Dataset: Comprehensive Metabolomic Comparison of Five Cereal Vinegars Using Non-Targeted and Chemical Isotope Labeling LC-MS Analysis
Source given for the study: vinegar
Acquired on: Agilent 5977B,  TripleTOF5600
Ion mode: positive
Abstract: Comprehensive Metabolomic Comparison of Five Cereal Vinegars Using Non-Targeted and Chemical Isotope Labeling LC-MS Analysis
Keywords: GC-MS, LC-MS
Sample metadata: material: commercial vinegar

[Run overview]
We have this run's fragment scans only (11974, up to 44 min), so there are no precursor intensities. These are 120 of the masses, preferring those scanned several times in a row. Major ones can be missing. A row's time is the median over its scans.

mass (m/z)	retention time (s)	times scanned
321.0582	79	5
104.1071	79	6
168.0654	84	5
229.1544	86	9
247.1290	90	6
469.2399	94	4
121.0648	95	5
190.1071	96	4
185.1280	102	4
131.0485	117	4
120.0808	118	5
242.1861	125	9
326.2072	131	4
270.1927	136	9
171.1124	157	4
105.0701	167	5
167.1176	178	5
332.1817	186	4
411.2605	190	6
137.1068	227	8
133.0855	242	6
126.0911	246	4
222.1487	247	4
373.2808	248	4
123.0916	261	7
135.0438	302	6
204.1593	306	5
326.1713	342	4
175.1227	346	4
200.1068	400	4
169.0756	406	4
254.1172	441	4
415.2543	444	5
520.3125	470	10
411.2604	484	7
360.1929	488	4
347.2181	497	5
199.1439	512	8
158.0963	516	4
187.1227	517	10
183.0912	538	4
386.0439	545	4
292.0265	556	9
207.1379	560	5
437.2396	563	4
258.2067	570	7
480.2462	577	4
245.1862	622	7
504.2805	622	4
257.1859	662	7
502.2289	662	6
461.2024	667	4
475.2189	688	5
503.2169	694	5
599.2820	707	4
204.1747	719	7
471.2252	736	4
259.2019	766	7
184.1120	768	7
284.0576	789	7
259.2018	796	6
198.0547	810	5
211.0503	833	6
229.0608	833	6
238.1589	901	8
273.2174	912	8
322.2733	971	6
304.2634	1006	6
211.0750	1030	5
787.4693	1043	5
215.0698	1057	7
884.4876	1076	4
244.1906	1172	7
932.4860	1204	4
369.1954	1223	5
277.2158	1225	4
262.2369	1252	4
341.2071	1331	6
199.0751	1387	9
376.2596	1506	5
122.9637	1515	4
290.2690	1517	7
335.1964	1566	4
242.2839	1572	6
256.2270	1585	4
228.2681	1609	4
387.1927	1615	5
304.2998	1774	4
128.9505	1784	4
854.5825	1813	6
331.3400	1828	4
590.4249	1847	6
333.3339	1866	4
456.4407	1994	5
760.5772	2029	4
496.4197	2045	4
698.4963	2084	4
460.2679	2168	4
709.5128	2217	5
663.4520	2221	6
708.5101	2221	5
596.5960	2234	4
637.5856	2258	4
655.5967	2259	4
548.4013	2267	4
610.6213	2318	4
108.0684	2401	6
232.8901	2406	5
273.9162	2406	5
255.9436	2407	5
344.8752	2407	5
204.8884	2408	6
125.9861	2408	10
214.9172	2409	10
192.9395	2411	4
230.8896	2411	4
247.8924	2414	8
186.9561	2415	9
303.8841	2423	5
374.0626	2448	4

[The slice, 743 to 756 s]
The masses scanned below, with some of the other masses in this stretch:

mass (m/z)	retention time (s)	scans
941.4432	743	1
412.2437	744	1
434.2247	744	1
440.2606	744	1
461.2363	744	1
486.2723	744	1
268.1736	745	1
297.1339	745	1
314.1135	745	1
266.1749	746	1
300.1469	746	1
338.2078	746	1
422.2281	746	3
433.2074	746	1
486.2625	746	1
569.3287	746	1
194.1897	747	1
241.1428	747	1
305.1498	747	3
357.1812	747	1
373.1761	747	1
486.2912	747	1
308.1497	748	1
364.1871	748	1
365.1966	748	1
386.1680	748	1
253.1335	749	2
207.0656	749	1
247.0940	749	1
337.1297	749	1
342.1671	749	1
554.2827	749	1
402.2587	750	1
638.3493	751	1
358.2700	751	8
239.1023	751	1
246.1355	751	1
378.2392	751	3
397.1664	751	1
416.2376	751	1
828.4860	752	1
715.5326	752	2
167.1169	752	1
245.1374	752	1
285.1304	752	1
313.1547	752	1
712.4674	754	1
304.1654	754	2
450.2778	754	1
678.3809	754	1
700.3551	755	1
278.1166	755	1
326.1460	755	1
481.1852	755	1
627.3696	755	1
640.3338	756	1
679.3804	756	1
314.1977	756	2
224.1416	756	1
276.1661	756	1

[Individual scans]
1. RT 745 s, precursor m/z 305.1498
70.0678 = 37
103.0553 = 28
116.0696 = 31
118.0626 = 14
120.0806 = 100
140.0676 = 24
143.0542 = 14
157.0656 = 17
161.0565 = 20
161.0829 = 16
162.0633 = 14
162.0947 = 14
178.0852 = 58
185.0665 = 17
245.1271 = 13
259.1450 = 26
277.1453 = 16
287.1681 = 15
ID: Ion C16H21N2O4+, likely [M+H]+ of C16H20N2O4; structure open.
Chance of each structure for C16H20N2O4 [M+H]+: C=CCC(NC(=O)C(Cc1ccccc1)NC(C)=O)C(=O)O 0.09 | CC(=O)NC(Cc1ccccc1)C(=O)N1CCCC1C(=O)O 0.08 | C=CCC(NC(C)=O)C(=O)NC(Cc1ccccc1)C(=O)O 0.03 | other 0.80
Fragment ions: 103.0553 = C8H7+ | 120.0806 = C8H10N+ | 157.0656 = C11H9O+ | 161.0565 = C5H9N2O4+ | 161.0829 = C10H11NO+• | 245.1271 = C14H17N2O2+ | 259.1450 = C15H19N2O2+

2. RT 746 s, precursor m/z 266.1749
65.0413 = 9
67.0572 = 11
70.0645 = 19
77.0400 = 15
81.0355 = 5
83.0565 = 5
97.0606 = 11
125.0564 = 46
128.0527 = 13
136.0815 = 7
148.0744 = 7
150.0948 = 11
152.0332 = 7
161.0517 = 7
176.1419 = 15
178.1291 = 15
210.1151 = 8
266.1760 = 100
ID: Ion C15H24NO3+, likely [M+H]+ of C15H23NO3; structure open.

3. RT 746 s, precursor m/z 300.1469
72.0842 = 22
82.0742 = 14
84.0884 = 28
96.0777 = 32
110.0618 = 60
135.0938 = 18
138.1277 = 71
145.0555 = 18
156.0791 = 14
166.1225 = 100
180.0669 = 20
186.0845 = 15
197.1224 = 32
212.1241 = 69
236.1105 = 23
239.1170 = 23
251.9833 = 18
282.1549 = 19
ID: Fragments with one fitting formula: 138.1277 C9H16N+.

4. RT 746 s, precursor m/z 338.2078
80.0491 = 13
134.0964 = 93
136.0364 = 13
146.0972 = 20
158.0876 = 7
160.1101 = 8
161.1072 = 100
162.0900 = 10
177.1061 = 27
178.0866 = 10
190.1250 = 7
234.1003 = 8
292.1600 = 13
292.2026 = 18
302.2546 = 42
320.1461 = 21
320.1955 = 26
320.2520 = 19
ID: Best ion formula, uncertain: C17H28N3O4+.
Fragment ions: 80.0491 = C5H6N+ | 134.0964 = C9H12N+ | 146.0972 = C10H12N+ | 161.1072 = C10H13N2+ | 178.0866 = C10H12NO2+ | 292.2026 = C16H26N3O2+ | 320.1955 = C17H26N3O3+

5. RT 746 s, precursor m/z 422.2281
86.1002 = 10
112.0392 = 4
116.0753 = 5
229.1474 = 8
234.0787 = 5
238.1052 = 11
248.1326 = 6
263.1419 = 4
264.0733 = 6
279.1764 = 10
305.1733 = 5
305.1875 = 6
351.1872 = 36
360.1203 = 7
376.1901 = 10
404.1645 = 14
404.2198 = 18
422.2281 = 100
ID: Losses from the precursor: H2O to 404.2198. Fragments with one fitting formula: 112.0392 C5H6NO2+.

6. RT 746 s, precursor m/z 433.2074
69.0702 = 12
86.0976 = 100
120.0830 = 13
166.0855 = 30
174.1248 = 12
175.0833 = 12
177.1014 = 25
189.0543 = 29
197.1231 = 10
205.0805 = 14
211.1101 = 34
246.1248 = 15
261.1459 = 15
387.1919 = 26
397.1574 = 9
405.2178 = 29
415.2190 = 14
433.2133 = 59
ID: Fragments with one fitting formula: 86.0976 C5H12N+, 69.0702 C5H9+.

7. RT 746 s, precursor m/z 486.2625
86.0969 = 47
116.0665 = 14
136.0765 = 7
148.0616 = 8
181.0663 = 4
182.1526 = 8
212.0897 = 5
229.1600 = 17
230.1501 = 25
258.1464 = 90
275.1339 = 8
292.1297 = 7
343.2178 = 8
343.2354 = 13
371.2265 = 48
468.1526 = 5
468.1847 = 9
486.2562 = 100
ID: Fragments with one fitting formula: 136.0765 C8H10NO+, 86.0969 C5H12N+. Tentative formulas, best first: C23H40N3O6S+, score 0.10.

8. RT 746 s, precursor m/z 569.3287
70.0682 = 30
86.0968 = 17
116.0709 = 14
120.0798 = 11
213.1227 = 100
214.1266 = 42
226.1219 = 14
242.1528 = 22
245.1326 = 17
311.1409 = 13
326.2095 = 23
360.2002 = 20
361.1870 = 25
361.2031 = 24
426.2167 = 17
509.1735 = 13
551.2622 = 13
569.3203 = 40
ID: Fragments with one fitting formula: 116.0709 C5H10NO2+, 86.0968 C5H12N+.

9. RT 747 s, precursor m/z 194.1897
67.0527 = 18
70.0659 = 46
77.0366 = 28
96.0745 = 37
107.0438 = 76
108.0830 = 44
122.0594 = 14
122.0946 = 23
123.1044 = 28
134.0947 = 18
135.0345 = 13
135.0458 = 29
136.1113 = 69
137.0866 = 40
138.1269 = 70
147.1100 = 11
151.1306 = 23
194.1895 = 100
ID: Best ion formula, uncertain: C13H24N+.

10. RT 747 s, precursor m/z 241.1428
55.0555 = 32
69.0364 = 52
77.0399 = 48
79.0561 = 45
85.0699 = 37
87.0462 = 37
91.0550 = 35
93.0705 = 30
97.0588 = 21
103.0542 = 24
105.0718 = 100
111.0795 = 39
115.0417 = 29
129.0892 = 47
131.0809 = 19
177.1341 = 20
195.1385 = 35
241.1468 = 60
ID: Best ion formula, uncertain: C13H21O4+. The call may need more than this one scan. Some main peaks are unassigned, so the spectrum may be mixed.

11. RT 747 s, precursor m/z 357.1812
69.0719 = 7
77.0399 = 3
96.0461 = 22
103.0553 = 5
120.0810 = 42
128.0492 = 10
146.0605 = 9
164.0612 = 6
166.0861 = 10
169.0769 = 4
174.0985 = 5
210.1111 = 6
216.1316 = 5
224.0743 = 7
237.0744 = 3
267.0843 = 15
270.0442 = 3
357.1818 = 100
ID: Best ion formula, uncertain: C20H25N2O4+.
Fragment ions: 103.0553 = C8H7+ | 120.0810 = C8H10N+ | 128.0492 = C9H6N+ | 146.0605 = C9H8NO+ | 164.0612 = C13H8+• | 166.0861 = C9H12NO2+ | 169.0769 = C11H9N2+ | 357.1818 = C20H25N2O4+ (precursor)

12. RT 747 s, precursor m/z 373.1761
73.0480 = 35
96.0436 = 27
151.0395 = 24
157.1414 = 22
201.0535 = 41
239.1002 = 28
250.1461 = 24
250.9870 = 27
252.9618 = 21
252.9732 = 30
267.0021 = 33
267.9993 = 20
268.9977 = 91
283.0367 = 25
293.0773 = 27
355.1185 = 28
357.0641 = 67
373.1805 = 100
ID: No annotation.

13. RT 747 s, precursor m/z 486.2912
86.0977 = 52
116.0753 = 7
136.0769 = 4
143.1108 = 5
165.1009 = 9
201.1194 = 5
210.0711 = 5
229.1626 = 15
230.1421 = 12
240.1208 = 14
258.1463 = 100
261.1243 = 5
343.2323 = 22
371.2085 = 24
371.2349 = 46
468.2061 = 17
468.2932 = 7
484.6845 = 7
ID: Best ion formula, uncertain: C22H40N5O7+.
Fragment ions: 210.0711 = C5H12N3O6+ | 230.1421 = C14H18N2O+• | 258.1463 = C11H20N3O4+ | 261.1243 = C14H17N2O3+ | 343.2323 = C16H31N4O4+

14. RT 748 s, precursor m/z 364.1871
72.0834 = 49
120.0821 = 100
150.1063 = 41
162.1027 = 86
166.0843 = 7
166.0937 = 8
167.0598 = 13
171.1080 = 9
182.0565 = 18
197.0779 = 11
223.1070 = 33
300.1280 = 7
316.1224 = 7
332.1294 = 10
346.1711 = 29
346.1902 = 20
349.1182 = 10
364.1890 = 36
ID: Best ion formula, uncertain: C18H26N3O5+.

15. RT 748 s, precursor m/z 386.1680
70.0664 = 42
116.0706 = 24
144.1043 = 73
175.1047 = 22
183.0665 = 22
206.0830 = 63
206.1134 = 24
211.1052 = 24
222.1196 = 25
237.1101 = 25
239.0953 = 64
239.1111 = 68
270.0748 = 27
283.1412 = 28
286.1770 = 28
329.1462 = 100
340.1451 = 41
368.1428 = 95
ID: Fragments with one fitting formula: 116.0706 C5H10NO2+.

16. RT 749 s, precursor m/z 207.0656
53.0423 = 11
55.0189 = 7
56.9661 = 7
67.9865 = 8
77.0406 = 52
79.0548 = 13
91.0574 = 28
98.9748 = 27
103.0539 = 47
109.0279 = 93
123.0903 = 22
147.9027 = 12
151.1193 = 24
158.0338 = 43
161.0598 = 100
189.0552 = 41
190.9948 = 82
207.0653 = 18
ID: Best ion formula, uncertain: C11H11O4+.

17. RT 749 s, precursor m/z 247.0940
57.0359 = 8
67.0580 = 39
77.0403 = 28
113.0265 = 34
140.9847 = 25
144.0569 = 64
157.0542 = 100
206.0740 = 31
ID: Best ion formula, uncertain: C12H16NaO4+.

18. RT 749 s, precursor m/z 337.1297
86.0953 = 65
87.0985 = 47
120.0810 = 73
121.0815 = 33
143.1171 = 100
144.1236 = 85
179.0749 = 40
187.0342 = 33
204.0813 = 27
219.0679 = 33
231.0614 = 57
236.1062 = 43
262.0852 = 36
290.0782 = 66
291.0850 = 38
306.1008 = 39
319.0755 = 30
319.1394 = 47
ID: Fragments with one fitting formula: 144.1236 C5H14N5+, 120.0810 C8H10N+.

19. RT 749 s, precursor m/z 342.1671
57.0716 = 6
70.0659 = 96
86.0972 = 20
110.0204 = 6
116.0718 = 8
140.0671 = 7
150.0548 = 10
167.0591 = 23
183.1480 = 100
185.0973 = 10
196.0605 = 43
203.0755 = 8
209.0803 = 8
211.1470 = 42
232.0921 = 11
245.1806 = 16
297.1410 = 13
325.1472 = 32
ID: Fragments with one fitting formula: 116.0718 C5H10NO2+, 86.0972 C5H12N+, 70.0659 C4H8N+.

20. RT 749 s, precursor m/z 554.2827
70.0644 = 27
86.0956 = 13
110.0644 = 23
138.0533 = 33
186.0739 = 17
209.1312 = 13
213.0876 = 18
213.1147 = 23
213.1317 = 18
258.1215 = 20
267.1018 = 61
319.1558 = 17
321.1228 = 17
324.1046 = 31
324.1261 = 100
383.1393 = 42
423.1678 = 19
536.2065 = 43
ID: Fragments with one fitting formula: 86.0956 C5H12N+, 70.0644 C4H8N+.

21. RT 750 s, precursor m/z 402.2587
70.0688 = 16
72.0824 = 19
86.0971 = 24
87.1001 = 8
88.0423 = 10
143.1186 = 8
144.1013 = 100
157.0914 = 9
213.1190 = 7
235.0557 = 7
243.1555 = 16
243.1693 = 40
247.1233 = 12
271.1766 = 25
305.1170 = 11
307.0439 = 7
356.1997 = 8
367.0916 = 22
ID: Fragments with one fitting formula: 143.1186 C7H15N2O+, 86.0971 C5H12N+.

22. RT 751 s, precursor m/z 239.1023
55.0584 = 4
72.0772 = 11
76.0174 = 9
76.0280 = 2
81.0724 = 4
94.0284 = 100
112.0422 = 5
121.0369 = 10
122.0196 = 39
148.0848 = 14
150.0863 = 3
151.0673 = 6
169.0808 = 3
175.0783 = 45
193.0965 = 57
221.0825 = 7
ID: Ion C11H15N2O4+, likely [M+H]+ of C11H14N2O4; structure open. Likely class: Carboxylic acids and derivatives.
Fragment ions: 94.0284 = C5H4NO+ | 193.0965 = C10H13N2O2+

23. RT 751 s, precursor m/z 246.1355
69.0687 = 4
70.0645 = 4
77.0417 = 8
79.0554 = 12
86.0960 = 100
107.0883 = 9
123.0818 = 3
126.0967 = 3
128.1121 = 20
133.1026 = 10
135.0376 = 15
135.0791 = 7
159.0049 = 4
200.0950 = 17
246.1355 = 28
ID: Losses from the precursor: C2H6O to 200.0950. Fragments with one fitting formula: 86.0960 C5H12N+, 79.0554 C6H7+.

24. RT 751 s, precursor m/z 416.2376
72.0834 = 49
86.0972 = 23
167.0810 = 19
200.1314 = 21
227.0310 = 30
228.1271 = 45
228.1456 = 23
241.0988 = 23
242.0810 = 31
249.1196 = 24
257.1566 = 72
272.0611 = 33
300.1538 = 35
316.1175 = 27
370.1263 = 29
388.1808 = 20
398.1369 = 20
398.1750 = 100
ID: Fragments with one fitting formula: 86.0972 C5H12N+.

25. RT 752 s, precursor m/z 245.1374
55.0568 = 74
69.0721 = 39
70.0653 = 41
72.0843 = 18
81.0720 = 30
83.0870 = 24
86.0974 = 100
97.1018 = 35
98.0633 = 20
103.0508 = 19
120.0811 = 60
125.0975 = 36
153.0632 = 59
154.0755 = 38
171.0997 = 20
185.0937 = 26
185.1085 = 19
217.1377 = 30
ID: Losses from the precursor: C3H9NO2 to 154.0755. Fragments with one fitting formula: 120.0811 C8H10N+, 97.1018 C7H13+, 86.0974 C5H12N+, 70.0653 C4H8N+.

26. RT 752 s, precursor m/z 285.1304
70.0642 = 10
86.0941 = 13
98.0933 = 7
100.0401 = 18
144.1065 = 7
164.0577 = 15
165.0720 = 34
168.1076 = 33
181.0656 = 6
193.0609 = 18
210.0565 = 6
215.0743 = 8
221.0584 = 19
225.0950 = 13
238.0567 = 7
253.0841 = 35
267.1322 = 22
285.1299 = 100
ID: Fragments with one fitting formula: 70.0642 C4H8N+.

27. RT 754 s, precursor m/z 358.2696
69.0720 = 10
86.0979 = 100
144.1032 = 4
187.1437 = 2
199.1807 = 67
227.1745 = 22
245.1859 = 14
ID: The ion is C18H36N3O4+.

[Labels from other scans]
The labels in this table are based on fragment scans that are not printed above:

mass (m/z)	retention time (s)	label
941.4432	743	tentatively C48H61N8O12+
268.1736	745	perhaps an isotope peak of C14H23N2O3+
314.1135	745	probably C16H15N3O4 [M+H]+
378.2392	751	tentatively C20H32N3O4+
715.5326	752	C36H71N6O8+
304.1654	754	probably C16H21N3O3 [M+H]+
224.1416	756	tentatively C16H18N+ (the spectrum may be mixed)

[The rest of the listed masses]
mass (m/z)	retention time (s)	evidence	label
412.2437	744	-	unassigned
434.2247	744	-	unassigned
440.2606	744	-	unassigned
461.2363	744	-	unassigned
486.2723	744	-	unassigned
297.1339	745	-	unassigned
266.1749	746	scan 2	probably C15H23NO3 [M+H]+
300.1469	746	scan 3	unassigned
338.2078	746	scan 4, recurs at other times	tentatively C17H28N3O4+ (perhaps background, or a peak's tail)
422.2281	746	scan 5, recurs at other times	unassigned (perhaps background, or a peak's tail)
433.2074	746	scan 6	unassigned
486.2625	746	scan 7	unassigned
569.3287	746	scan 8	unassigned
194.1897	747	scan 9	tentatively C13H24N+
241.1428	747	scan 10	tentatively C13H21O4+ (the spectrum may be mixed)
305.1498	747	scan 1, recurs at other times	probably C16H20N2O4 [M+H]+ (perhaps background, or a peak's tail)
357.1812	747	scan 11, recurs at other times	tentatively C20H25N2O4+ (perhaps background, or a peak's tail)
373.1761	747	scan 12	unassigned
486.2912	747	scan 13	tentatively C22H40N5O7+
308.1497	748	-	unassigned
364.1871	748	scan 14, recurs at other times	tentatively C18H26N3O5+ (perhaps background, or a peak's tail)
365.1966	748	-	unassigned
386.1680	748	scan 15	unassigned
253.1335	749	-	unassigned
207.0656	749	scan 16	tentatively C11H11O4+
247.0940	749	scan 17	tentatively C12H16NaO4+
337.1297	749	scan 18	unassigned
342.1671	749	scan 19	unassigned
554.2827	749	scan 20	unassigned
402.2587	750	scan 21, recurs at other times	unassigned (perhaps background, or a peak's tail)
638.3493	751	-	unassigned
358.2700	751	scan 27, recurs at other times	probably C18H36N3O4+ (perhaps background, or a peak's tail)
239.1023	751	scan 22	probably C11H14N2O4 [M+H]+
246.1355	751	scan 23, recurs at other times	unassigned (perhaps background, or a peak's tail)
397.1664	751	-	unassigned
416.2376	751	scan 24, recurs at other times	unassigned (perhaps background, or a peak's tail)
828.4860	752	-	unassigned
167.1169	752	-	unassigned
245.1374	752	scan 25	unassigned
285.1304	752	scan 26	unassigned
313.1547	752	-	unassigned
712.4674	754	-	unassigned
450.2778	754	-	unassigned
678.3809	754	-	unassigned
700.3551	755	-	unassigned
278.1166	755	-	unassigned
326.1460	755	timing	probably [M+Na]+ of the molecule that gives 304.1654 (C16H21N3O3)
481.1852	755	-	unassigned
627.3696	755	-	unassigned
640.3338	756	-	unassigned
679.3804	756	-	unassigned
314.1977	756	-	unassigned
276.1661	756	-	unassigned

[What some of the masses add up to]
- At 754 s, 2 masses probably come from one molecule, C16H21N3O3: 304.1654 [M+H]+ and 326.1460 [M+Na]+.